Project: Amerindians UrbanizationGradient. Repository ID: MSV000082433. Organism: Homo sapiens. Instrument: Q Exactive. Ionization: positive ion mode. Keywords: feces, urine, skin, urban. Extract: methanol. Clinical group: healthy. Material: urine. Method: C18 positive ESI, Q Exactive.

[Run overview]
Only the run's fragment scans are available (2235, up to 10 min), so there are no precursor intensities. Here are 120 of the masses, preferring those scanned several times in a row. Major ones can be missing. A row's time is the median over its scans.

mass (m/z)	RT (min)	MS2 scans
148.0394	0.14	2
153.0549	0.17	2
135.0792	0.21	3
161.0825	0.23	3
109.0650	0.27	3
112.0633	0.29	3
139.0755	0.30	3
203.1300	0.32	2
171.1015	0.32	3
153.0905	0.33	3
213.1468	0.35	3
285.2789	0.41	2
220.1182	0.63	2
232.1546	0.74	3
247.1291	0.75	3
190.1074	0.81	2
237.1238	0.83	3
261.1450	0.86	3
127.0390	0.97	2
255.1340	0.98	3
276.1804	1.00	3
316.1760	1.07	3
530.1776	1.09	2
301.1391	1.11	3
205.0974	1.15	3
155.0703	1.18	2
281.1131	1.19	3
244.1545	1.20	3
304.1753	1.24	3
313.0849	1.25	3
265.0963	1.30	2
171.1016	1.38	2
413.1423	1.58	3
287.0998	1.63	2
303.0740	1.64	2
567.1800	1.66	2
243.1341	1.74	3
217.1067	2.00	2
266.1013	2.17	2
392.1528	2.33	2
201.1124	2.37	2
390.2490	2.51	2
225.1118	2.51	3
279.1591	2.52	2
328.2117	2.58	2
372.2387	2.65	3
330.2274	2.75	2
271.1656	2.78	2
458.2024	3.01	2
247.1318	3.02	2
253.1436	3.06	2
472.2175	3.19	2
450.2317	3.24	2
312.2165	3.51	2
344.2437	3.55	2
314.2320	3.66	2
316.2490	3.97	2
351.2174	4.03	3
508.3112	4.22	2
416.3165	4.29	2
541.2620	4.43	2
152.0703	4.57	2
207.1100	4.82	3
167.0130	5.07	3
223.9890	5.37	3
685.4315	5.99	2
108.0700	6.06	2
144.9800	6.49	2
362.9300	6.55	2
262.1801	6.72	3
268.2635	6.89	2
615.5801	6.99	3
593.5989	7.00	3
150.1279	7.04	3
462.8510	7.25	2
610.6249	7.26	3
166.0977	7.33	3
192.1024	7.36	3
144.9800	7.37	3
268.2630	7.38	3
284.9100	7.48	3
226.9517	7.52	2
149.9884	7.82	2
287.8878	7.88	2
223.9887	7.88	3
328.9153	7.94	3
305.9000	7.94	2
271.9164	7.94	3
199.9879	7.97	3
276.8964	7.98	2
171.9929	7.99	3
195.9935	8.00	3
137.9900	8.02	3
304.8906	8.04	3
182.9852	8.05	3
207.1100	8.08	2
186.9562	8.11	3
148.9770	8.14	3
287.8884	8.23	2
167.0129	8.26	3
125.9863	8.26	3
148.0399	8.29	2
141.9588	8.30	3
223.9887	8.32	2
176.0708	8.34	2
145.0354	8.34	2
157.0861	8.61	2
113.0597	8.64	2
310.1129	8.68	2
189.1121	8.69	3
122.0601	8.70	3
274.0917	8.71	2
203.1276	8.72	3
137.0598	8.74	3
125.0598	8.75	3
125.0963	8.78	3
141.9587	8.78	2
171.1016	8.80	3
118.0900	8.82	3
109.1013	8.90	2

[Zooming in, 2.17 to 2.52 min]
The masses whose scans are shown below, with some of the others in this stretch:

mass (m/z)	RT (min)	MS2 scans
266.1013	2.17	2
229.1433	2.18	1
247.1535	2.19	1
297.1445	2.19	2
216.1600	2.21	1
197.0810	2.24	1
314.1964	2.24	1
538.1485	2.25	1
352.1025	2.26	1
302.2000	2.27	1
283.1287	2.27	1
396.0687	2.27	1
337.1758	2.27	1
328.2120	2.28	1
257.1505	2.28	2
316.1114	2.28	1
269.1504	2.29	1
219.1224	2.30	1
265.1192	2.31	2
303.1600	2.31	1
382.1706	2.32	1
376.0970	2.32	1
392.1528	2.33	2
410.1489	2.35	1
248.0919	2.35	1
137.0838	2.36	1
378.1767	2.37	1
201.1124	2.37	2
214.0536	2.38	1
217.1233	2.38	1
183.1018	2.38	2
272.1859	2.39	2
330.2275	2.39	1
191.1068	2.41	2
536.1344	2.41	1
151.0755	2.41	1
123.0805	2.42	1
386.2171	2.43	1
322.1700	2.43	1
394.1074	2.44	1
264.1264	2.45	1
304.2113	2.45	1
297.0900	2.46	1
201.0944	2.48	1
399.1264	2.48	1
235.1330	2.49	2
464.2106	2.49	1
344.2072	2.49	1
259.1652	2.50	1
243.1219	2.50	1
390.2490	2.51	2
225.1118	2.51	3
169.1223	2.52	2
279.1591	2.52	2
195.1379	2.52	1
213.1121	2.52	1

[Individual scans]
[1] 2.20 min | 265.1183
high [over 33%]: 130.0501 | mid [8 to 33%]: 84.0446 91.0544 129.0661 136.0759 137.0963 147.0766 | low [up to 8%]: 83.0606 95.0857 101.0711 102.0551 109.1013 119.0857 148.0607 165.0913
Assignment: Level 2: Phenylacetylglutamine | C13H16N2O4 | [M+H]+ | NC(=O)CCC(NC(=O)Cc1ccccc1)C(=O)O.
Fragment ions: 147.0766 C5H11N2O3+ (C8H6O lost) | 136.0759 C8H10NO+ (C5H7NO3 lost) | 130.0501 C5H8NO3+ (C8H9NO lost) | 129.0661 C5H9N2O2+ (C8H8O2 lost) | 102.0551 C4H8NO2+ (C9H9NO2 lost) | 101.0711 C4H9N2O+ (C9H8O3 lost) | 91.0544 C7H7+ benzyl/tropylium | 84.0446 C4H6NO+ (C9H11NO3 lost) | 83.0606 C4H7N2+ (C9H10O4 lost)

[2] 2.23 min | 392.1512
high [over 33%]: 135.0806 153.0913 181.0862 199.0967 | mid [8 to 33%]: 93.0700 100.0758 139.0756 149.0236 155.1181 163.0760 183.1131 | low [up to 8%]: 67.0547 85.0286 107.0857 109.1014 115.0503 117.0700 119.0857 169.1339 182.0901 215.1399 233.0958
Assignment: Fragments with one fitting formula: 169.1339 C9H17N2O+, 155.1181 C8H15N2O+, 135.0806 C9H11O+, 119.0857 C9H11+, 117.0700 C9H9+, 115.0503 C4H7N2O2+, 109.1014 C8H13+, 107.0857 C8H11+, 100.0758 C5H10NO+, 93.0700 C7H9+, 85.0286 C4H5O2+, 67.0547 C5H7+.

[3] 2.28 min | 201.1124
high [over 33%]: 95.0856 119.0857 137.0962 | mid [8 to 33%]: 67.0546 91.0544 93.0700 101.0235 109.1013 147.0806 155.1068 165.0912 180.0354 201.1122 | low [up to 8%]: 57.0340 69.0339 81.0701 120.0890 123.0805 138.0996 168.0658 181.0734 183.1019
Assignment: Ion formula C10H17O4+; adduct and structure open. Confidence 1.00.
Fragment ions: 201.1122 C10H17O4+ precursor | 183.1019 C10H15O3+ (H2O lost) | 165.0912 C10H13O2+ (2 H2O lost) | 155.1068 C9H15O2+ (CH2O2 lost) | 147.0806 C10H11O+ (3 H2O lost) | 137.0962 C9H13O+ (CH2O2 + H2O lost) | 119.0857 C9H11+ | 109.1013 C8H13+ (C2H4O4 lost) | 101.0235 C4H5O3+ (C6H12O lost) | 95.0856 C7H11+ (C3H6O4 lost) | 93.0700 C7H9+ (C3H8O4 lost) | 91.0544 C7H7+ | 67.0546 C5H7+ (C5H10O4 lost) | 57.0340 C3H5O+ (C7H12O3 lost)

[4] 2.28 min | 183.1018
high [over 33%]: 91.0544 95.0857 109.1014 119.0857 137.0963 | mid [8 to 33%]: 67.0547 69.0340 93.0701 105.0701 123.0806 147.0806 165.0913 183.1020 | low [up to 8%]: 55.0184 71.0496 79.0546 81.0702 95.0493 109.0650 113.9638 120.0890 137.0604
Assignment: Ion formula C10H15O3+; adduct and structure open. Confidence 1.00.
Fragment ions: 183.1020 C10H15O3+ precursor | 165.0913 C10H13O2+ (H2O lost) | 147.0806 C10H11O+ (2 H2O lost) | 137.0963 C9H13O+ (CH2O2 lost) | 137.0604 C8H9O2+ (C2H6O lost) | 123.0806 C8H11O+ (C2H4O2 lost) | 119.0857 C9H11+ (CH2O2 + H2O lost) | 109.1014 C8H13+ (C2H2O3 lost) | 109.0650 C7H9O+ (C3H6O2 lost) | 105.0701 C8H9+ (C2H6O3 lost) | 95.0857 C7H11+ (C3H4O3 lost) | 95.0493 C6H7O+ (C4H8O2 lost) | 93.0701 C7H9+ (C3H6O3 lost) | 91.0544 C7H7+ (C3H8O3 lost) | 81.0702 C6H9+ (C4H6O3 lost) | 79.0546 C6H7+ (C4H8O3 lost) | 71.0496 C4H7O+ (C6H8O2 lost) | 69.0340 C4H5O+ (C6H10O2 lost) | 67.0547 C5H7+ (C5H8O3 lost) | 55.0184 C3H3O+ (C7H12O2 lost)

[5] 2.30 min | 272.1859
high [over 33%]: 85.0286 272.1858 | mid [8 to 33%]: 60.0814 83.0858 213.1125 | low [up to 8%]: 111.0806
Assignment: CAR 7:1, C14H25NO4, [M+H]+; acylcarnitine by its class-specific fragments.
Fragment ions: 272.1858 C14H26NO4+ precursor | 213.1125 C11H17O4+ (C3H9N lost) | 111.0806 C7H11O+ (C7H15NO3 lost) | 85.0286 C4H5O2+ (C10H21NO2 lost) | 83.0858 C6H11+ (C8H15NO4 lost) | 60.0814 C3H10N+

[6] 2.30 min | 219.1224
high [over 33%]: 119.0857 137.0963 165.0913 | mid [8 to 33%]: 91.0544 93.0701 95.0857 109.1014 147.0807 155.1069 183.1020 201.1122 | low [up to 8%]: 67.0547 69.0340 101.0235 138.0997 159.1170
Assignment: Tentatively 4-hydroxydecanedioic acid, O=C(O)CCCCCC(O)CCC(=O)O or a related isomer (C10H18O5, [M+H]+). Confidence 0.69.
Fragment ions: 201.1122 C10H17O4+ (H2O lost) | 183.1020 C10H15O3+ (2 H2O lost) | 165.0913 C10H13O2+ (3 H2O lost) | 155.1069 C9H15O2+ (CH2O2 + H2O lost) | 147.0807 C10H11O+ | 137.0963 C9H13O+ | 119.0857 C9H11+ | 109.1014 C8H13+ (C2H6O5 lost) | 101.0235 C4H5O3+ (C6H14O2 lost) | 95.0857 C7H11+ (C3H8O5 lost) | 93.0701 C7H9+ | 91.0544 C7H7+ | 67.0547 C5H7+ (C5H12O5 lost)

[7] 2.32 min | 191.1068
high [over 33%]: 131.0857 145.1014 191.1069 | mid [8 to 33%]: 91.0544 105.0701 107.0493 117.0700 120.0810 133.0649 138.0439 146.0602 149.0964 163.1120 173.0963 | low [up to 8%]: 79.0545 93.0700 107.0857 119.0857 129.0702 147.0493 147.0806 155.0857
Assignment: Precursor ion composition C12H15O2+; no structure assigned.
Fragment ions: 191.1069 C12H15O2+ precursor | 173.0963 C12H13O+ (H2O lost) | 163.1120 C11H15O+ (CO lost) | 155.0857 C12H11+ (2 H2O lost) | 149.0964 C10H13O+ (C2H2O lost) | 147.0806 C10H11O+ (C2H4O lost) | 145.1014 C11H13+ (CH2O2 lost) | 133.0649 C9H9O+ (C3H6O lost) | 131.0857 C10H11+ (C2H4O2 lost) | 129.0702 C10H9+ (C2H6O2 lost) | 119.0857 C9H11+ (C3H4O2 lost) | 117.0700 C9H9+ (C3H6O2 lost) | 107.0857 C8H11+ (C4H4O2 lost) | 107.0493 C7H7O+ (C5H8O lost) | 105.0701 C8H9+ (C4H6O2 lost) | 93.0700 C7H9+ (C5H6O2 lost) | 91.0544 C7H7+ (C5H8O2 lost) | 79.0545 C6H7+ (C6H8O2 lost)

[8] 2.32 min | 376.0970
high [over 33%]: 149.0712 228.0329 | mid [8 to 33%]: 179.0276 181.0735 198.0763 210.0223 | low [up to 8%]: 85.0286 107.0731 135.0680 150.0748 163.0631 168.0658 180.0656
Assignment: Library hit: COc1ccc2[nH]c(S(=O)Cc3ncc(C(=O)O)c(OC)c3C)nc2c1; C17H17N3O5S; [M+H]+.
Fragment ions: 228.0329 C9H10NO4S+ (C8H8N2O lost) | 210.0223 C9H8NO3S+ (C8H10N2O2 lost) | 198.0763 C9H12NO4+ (C8H6N2OS lost) | 181.0735 C9H11NO3+• | 180.0656 C9H10NO3+ (C8H8N2O2S lost) | 179.0276 C8H7N2OS+ (C9H11NO4 lost) | 168.0658 C8H10NO3+ | 149.0712 C8H9N2O+

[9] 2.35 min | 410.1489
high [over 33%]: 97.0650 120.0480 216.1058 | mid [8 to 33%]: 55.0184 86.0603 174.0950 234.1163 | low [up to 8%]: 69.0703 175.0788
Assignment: Ion C16H28NO9S+, likely [M+H]+ of C16H27NO9S; structure open. Confidence 0.95.
Fragment ions: 234.1163 C10H20NO3S+ (C6H8O6 lost) | 216.1058 C10H18NO2S+ (C6H10O7 lost) | 175.0788 C8H15O2S+ | 174.0950 C8H16NOS+ | 120.0480 C4H10NOS+ | 97.0650 C6H9O+ | 86.0603 C4H8NO+ | 69.0703 C5H9+ | 55.0184 C3H3O+

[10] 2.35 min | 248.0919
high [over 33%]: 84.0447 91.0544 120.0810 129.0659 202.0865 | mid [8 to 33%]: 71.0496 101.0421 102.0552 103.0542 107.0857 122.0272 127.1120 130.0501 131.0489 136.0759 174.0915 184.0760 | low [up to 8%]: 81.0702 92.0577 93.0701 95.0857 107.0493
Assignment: Ion formula C13H14NO4+; adduct and structure open. Confidence 0.99.
Chance of each structure: N-succinyl-phenylalanine, O=C(O)CCC(=O)NC(Cc1ccccc1)C(=O)O as [M+H-H2O]+ (9%) | O=CC=CC(=O)NC(Cc1ccccc1)C(=O)O as [M+H]+ (in silico) (7%) | 2-(2,5-dihydroxypyrrol-1-yl)-3-phenylpropanoic acid, O=C(O)C(Cc1ccccc1)n1c(O)ccc1O as [M+H]+ (3%) | not listed (81%)
Fragment ions: 202.0865 C12H12NO2+ (CH2O2 lost) | 184.0760 C12H10NO+ (CH2O2 + H2O lost) | 174.0915 C11H12NO+ (C2H2O3 lost) | 136.0759 C8H10NO+ (C5H4O3 lost) | 131.0489 C9H7O+ (C4H7NO3 lost) | 130.0501 C5H8NO3+ (C8H6O lost) | 120.0810 C8H10N+ (C5H4O4 lost) | 107.0857 C8H11+ (C5H3NO4 lost) | 107.0493 C7H7O+ (C6H7NO3 lost) | 103.0542 C8H7+ (C5H7NO4 lost) | 102.0552 C4H8NO2+ (C9H6O2 lost) | 95.0857 C7H11+ (C6H3NO4 lost) | 93.0701 C7H9+ (C6H5NO4 lost) | 91.0544 C7H7+ (C6H7NO4 lost) | 84.0447 C4H6NO+ (C9H8O3 lost) | 81.0702 C6H9+ (C7H5NO4 lost) | 71.0496 C4H7O+ (C9H7NO3 lost)

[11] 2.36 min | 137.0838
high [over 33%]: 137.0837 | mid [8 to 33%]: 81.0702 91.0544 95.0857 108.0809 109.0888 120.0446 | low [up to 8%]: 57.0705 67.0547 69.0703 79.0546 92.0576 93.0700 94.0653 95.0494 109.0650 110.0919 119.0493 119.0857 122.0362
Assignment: Precursor loses CO to 109.0888. Fragments with one fitting formula: 109.0650 C7H9O+, 108.0809 C7H10N+, 95.0857 C7H11+, 95.0494 C6H7O+, 94.0653 C6H8N+, 93.0700 C7H9+, 91.0544 C7H7+, 81.0702 C6H9+, 79.0546 C6H7+, 69.0703 C5H9+, 67.0547 C5H7+, 57.0705 C4H9+.

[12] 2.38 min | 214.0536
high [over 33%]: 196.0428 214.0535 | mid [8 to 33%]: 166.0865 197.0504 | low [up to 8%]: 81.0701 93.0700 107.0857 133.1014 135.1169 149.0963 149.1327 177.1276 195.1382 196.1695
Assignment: Ion C9H12NO3S+, likely [M+H]+ of C9H11NO3S; structure open. Confidence 0.89.
Chance of each structure for C9H11NO3S [M+H]+: COc1cc2c(cc1OC)S(=O)CN2 (in silico) (19%) | not listed (81%)
Fragment ions: 214.0535 C9H12NO3S+ precursor | 197.0504 C9H11NO2S+• | 196.0428 C9H10NO2S+ (H2O lost) | 166.0865 C9H12NO2+ (OS lost) | 93.0700 C7H9+ (C2H3NO3S lost) | 81.0701 C6H9+ (C3H3NO3S lost)

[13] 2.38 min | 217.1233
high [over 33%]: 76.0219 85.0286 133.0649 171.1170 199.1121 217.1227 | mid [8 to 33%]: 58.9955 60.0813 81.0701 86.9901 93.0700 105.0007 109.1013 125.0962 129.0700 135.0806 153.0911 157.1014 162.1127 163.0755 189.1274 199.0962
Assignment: Tentative composition C14H17O2+. Confidence 0.53.
Fragment ions: 217.1227 C14H17O2+ precursor | 199.1121 C14H15O+ (H2O lost) | 189.1274 C13H17O+ (CO lost) | 171.1170 C13H15+ (CH2O2 lost) | 163.0755 C10H11O2+ (C4H6 lost) | 157.1014 C12H13+ (C2H4O2 lost) | 153.0911 C9H13O2+ (C5H4 lost) | 135.0806 C9H11O+ (C5H6O lost) | 133.0649 C9H9O+ (C5H8O lost) | 129.0700 C10H9+ (C4H8O2 lost) | 125.0962 C8H13O+ (C6H4O lost) | 109.1013 C8H13+ (C6H4O2 lost) | 93.0700 C7H9+ (C7H8O2 lost) | 85.0286 C4H5O2+ (C10H12 lost) | 81.0701 C6H9+ (C8H8O2 lost)

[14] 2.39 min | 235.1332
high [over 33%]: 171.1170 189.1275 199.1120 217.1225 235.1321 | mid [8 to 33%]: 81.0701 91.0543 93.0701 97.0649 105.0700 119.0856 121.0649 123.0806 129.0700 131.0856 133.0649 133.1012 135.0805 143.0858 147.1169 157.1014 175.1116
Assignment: Ion formula C14H19O3+; adduct and structure open. Confidence 1.00.
Fragment ions: 235.1321 C14H19O3+ precursor | 217.1225 C14H17O2+ (H2O lost) | 199.1120 C14H15O+ (2 H2O lost) | 189.1275 C13H17O+ (CH2O2 lost) | 175.1116 C12H15O+ (C2H4O2 lost) | 171.1170 C13H15+ (CH2O2 + H2O lost) | 157.1014 C12H13+ (C2H6O3 lost) | 147.1169 C11H15+ (C3H4O3 lost) | 143.0858 C11H11+ (C3H8O3 lost) | 135.0805 C9H11O+ (C5H8O2 lost) | 133.1012 C10H13+ (C4H6O3 lost) | 133.0649 C9H9O+ (C5H10O2 lost) | 131.0856 C10H11+ (C4H8O3 lost) | 129.0700 C10H9+ (C4H10O3 lost) | 123.0806 C8H11O+ (C6H8O2 lost) | 121.0649 C8H9O+ (C6H10O2 lost) | 119.0856 C9H11+ (C5H8O3 lost) | 105.0700 C8H9+ (C6H10O3 lost) | 97.0649 C6H9O+ (C8H10O2 lost) | 93.0701 C7H9+ (C7H10O3 lost) | 91.0543 C7H7+ (C7H12O3 lost) | 81.0701 C6H9+ (C8H10O3 lost)

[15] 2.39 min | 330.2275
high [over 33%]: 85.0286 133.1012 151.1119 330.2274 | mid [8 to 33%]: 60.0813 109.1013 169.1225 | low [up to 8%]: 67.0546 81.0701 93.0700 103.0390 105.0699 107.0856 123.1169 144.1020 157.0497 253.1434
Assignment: [M+H]+ of CAR 10:1;O, C17H31NO5 (rule-based lipid annotation). The places of the oxygens and of any double bond are not determined.
Fragment ions: 330.2274 C17H32NO5+ precursor | 253.1434 C14H21O4+ | 169.1225 C10H17O2+ (C7H15NO3 lost) | 157.0497 C7H9O4+ (C10H23NO lost) | 151.1119 C10H15O+ (C7H17NO4 lost) | 144.1020 C7H14NO2+ (C10H18O3 lost) | 133.1012 C10H13+ | 123.1169 C9H15+ | 109.1013 C8H13+ | 107.0856 C8H11+ | 103.0390 C4H7O3+ | 85.0286 C4H5O2+ | 81.0701 C6H9+ | 60.0813 C3H10N+

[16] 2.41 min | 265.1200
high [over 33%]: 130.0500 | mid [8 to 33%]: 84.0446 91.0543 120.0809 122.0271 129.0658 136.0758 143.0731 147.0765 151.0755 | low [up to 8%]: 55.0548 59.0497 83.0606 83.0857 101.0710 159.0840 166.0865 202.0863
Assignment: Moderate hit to Phenylacetylglutamine, NC(=O)CCC(NC(=O)Cc1ccccc1)C(=O)O; C13H16N2O4 as [M+H]+. The formula is firmer than the structure.
Fragment ions: 147.0765 C5H11N2O3+ (C8H6O lost) | 136.0758 C8H10NO+ (C5H7NO3 lost) | 130.0500 C5H8NO3+ (C8H9NO lost) | 129.0658 C5H9N2O2+ (C8H8O2 lost) | 101.0710 C4H9N2O+ (C9H8O3 lost) | 91.0543 C7H7+ (C6H10N2O4 lost) | 84.0446 C4H6NO+ (C9H11NO3 lost) | 83.0606 C4H7N2+ (C9H10O4 lost)

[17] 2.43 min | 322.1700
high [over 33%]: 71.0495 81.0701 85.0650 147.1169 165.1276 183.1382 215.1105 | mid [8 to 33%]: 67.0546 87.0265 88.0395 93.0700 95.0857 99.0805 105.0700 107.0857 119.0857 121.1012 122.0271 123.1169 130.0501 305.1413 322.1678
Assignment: Ion C14H28NO5S+, likely [M+H]+ of C14H27NO5S; structure open. Confidence 0.99.
Fragment ions: 322.1678 C14H28NO5S+ precursor | 305.1413 C14H25O5S+ (NH3 lost) | 215.1105 C11H19O2S+ (C3H9NO3 lost) | 183.1382 C11H19O2+ (C3H9NO3S lost) | 165.1276 C11H17O+ | 147.1169 C11H15+ | 130.0501 C5H8NO3+ (C9H20O2S lost) | 123.1169 C9H15+ (C5H13NO5S lost) | 122.0271 C3H8NO2S+ | 121.1012 C9H13+ | 119.0857 C9H11+ | 107.0857 C8H11+ | 105.0700 C8H9+ | 99.0805 C6H11O+ | 95.0857 C7H11+ | 93.0700 C7H9+ | 88.0395 C3H6NO2+ | 87.0265 C4H7S+ | 85.0650 C5H9O+ | 81.0701 C6H9+ | 71.0495 C4H7O+ | 67.0546 C5H7+

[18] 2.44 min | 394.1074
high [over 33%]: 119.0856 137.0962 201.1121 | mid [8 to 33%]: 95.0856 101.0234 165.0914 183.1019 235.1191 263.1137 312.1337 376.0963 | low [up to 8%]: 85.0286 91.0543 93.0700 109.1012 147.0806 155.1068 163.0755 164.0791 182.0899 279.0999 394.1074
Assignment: Candidate ion formulas, none certain: C17H20N3O6S+ 0.87. Top candidate: [M+H]+ of C17H19N3O6S. If C17H20N3O6S+: peaks explained: 376.0963 C17H18N3O5S+, 312.1337 C17H18N3O3+, 183.1019 C10H15O3+, 165.0914 C10H13O2+, 163.0755 C10H11O2+, 155.1068 C9H15O2+, 147.0806 C10H11O+, 137.0962 C9H13O+, 119.0856 C9H11+, 109.1012 C8H13+, 101.0234 C4H5O3+, 95.0856 C7H11+, 93.0700 C7H9+, 91.0543 C7H7+. Precursor loses H2O to 376.0963.

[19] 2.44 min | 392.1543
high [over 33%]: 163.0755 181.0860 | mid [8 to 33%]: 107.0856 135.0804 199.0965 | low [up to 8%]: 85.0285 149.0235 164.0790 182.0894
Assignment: Ion C16H26NO10+, likely [M+NH4]+ of C16H22O10; structure open. Confidence 0.99.
Chance of each structure for C16H22O10 [M+NH4]+: CC(=CC1C(C(=O)OC2OC(C(=O)O)C(O)C(O)C2O)C1(C)C)C(=O)O (13%) | not listed (87%)
Fragment ions: 199.0965 C10H15O4+ (C6H11NO6 lost) | 181.0860 C10H13O3+ | 163.0755 C10H11O2+ | 149.0235 C8H5O3+ | 135.0804 C9H11O+ | 107.0856 C8H11+ | 85.0285 C4H5O2+

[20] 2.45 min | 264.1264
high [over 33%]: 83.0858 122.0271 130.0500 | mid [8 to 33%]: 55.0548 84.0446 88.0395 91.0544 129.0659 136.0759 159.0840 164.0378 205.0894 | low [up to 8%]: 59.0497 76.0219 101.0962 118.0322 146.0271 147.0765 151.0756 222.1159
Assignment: Ion C11H22NO4S+, likely [M+H]+ of C11H21NO4S; structure open. Confidence 0.98.
Fragment ions: 222.1159 C9H20NO3S+ (C2H2O lost) | 205.0894 C9H17O3S+ (C2H5NO lost) | 164.0378 C5H10NO3S+ (C6H12O lost) | 159.0840 C8H15OS+ (C3H7NO3 lost) | 151.0756 C9H11O2+ | 146.0271 C5H8NO2S+ (C6H14O2 lost) | 136.0759 C8H10NO+ | 130.0500 C5H8NO3+ (C6H14OS lost) | 122.0271 C3H8NO2S+ (C8H14O2 lost) | 118.0322 C4H8NOS+ (C7H14O3 lost) | 91.0544 C7H7+ | 88.0395 C3H6NO2+ (C8H16O2S lost) | 84.0446 C4H6NO+ (C7H16O3S lost) | 83.0858 C6H11+ (C5H11NO4S lost) | 76.0219 C2H6NS+ (C9H16O4 lost) | 59.0497 C3H7O+ | 55.0548 C4H7+

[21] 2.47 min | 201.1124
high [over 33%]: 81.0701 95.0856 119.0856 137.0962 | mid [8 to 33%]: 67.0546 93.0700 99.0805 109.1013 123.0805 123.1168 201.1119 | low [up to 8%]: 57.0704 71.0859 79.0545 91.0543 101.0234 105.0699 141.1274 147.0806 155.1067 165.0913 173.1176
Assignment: Appears at about the same time as scan 6, and together they fit one molecule, C10H18O5, as [M+H]+ there and [M+H-H2O]+ here. That would make the ion C10H17O4+.
Fragment ions: 201.1119 C10H17O4+ precursor | 165.0913 C10H13O2+ (2 H2O lost) | 155.1067 C9H15O2+ (CH2O2 lost) | 147.0806 C10H11O+ (3 H2O lost) | 137.0962 C9H13O+ (CH2O2 + H2O lost) | 123.1168 C9H15+ (CH2O4 lost) | 123.0805 C8H11O+ (C2H6O3 lost) | 119.0856 C9H11+ | 109.1013 C8H13+ (C2H4O4 lost) | 105.0699 C8H9+ | 99.0805 C6H11O+ (C4H6O3 lost) | 95.0856 C7H11+ (C3H6O4 lost) | 93.0700 C7H9+ (C3H8O4 lost) | 91.0543 C7H7+ | 81.0701 C6H9+ (C4H8O4 lost) | 79.0545 C6H7+ (C4H10O4 lost) | 67.0546 C5H7+ (C5H10O4 lost) | 57.0704 C4H9+ (C6H8O4 lost)

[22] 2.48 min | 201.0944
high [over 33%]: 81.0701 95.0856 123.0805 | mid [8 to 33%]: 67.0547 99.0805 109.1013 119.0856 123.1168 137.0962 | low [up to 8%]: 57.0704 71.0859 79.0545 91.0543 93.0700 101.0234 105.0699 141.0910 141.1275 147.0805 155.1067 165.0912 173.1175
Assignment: Ion formula C10H17O2S+; adduct and structure open. Confidence 0.96.
Fragment ions: 165.0912 C10H13O2+ | 155.1067 C9H15O2+ (CH2S lost) | 137.0962 C9H13O+ (CH4OS lost) | 123.1168 C9H15+ (CH2O2S lost) | 123.0805 C8H11O+ (C2H6OS lost) | 119.0856 C9H11+ | 109.1013 C8H13+ (C2H4O2S lost) | 105.0699 C8H9+ | 99.0805 C6H11O+ (C4H6OS lost) | 95.0856 C7H11+ (C3H6O2S lost) | 93.0700 C7H9+ (C3H8O2S lost) | 91.0543 C7H7+ | 81.0701 C6H9+ (C4H8O2S lost) | 79.0545 C6H7+ (C4H10O2S lost) | 71.0859 C5H11+ (C5H6O2S lost) | 67.0547 C5H7+ (C5H10O2S lost)

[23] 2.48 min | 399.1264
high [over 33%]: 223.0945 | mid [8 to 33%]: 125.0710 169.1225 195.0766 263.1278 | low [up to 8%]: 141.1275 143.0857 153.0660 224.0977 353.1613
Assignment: Tentative composition C16H24NaO10+. A better scan would help confirm this. Confidence 0.84.
Fragment ions: 263.1278 C15H19O4+ | 223.0945 C10H16NaO4+ (C6H8O6 lost) | 169.1225 C10H17O2+

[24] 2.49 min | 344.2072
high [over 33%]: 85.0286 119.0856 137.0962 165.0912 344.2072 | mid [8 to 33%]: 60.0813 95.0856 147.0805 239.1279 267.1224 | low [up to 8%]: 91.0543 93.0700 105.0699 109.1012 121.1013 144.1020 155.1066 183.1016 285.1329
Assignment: Lipid: CAR 10:2;O2 (C17H29NO6, [M+H]+). Only the carbons, unsaturation and extra oxygens of the chain are known.
Fragment ions: 344.2072 C17H30NO6+ precursor | 285.1329 C14H21O6+ (C3H9N lost) | 267.1224 C14H19O5+ | 239.1279 C13H19O4+ (C4H11NO2 lost) | 183.1016 C10H15O3+ (C7H15NO3 lost) | 165.0912 C10H13O2+ (C7H17NO4 lost) | 147.0805 C10H11O+ | 144.1020 C7H14NO2+ | 137.0962 C9H13O+ | 119.0856 C9H11+ | 109.1012 C8H13+ | 95.0856 C7H11+ | 91.0543 C7H7+ | 85.0286 C4H5O2+ | 60.0813 C3H10N+

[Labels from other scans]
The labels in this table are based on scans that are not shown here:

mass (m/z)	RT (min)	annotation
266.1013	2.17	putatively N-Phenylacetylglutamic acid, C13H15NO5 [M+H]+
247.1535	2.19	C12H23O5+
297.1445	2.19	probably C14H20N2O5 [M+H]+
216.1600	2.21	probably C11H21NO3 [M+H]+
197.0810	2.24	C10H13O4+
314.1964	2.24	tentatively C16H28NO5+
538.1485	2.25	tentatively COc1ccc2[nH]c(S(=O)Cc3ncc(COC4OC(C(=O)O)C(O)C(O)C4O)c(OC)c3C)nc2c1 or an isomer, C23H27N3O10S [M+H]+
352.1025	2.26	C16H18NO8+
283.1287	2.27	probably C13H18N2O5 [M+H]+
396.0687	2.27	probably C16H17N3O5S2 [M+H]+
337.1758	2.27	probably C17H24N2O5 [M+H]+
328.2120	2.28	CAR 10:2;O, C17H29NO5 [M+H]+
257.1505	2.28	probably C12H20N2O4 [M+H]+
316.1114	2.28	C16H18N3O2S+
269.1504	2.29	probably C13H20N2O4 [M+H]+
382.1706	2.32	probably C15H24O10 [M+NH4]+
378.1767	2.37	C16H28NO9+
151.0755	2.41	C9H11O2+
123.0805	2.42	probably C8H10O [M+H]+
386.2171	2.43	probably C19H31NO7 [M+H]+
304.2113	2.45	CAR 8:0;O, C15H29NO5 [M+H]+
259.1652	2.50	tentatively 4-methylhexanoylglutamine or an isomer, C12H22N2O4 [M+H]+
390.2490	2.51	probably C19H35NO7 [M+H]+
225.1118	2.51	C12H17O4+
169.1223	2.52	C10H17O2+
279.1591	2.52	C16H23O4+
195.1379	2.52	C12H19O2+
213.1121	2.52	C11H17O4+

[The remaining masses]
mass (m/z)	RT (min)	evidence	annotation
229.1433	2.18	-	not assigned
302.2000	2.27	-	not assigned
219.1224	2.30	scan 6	tentatively 4-hydroxydecanedioic acid or an isomer, C10H18O5 [M+H]+
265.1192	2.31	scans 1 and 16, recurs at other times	putatively Phenylacetylglutamine, C13H16N2O4 [M+H]+ (perhaps background, or a peak's tail)
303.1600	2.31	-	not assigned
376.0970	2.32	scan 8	putatively COc1ccc2[nH]c(S(=O)Cc3ncc(C(=O)O)c(OC)c3C)nc2c1, C17H17N3O5S [M+H]+
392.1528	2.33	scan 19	probably C16H22O10 [M+NH4]+
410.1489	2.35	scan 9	probably C16H27NO9S [M+H]+
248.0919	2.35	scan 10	C13H14NO4+
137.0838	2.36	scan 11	not assigned
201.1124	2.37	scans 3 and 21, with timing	probably [M+H-H2O]+ of the molecule that gives 219.1224 (tentatively 4-hydroxydecanedioic acid or an isomer)
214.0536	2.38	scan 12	probably C9H11NO3S [M+H]+
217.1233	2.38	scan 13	tentatively C14H17O2+
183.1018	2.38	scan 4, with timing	probably [M+H-2H2O]+ of the molecule that gives 219.1224 (tentatively 4-hydroxydecanedioic acid or an isomer)
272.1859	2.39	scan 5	CAR 7:1, C14H25NO4 [M+H]+
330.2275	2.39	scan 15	CAR 10:1;O, C17H31NO5 [M+H]+
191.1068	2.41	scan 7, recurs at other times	C12H15O2+ (perhaps background, or a peak's tail)
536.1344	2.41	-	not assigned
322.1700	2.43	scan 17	probably C14H27NO5S [M+H]+
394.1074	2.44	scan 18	not assigned
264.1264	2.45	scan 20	probably C11H21NO4S [M+H]+
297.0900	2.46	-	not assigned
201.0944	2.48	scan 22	C10H17O2S+
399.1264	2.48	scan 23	tentatively C16H24NaO10+
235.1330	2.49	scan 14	C14H19O3+
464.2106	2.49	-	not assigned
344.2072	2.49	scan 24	CAR 10:2;O2, C17H29NO6 [M+H]+
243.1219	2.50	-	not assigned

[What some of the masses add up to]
- At 2.30 min, 3 masses probably come from one molecule, tentatively 4-hydroxydecanedioic acid or an isomer (C10H18O5): 219.1224 [M+H]+, 201.1124 [M+H-H2O]+ and 183.1018 [M+H-2H2O]+.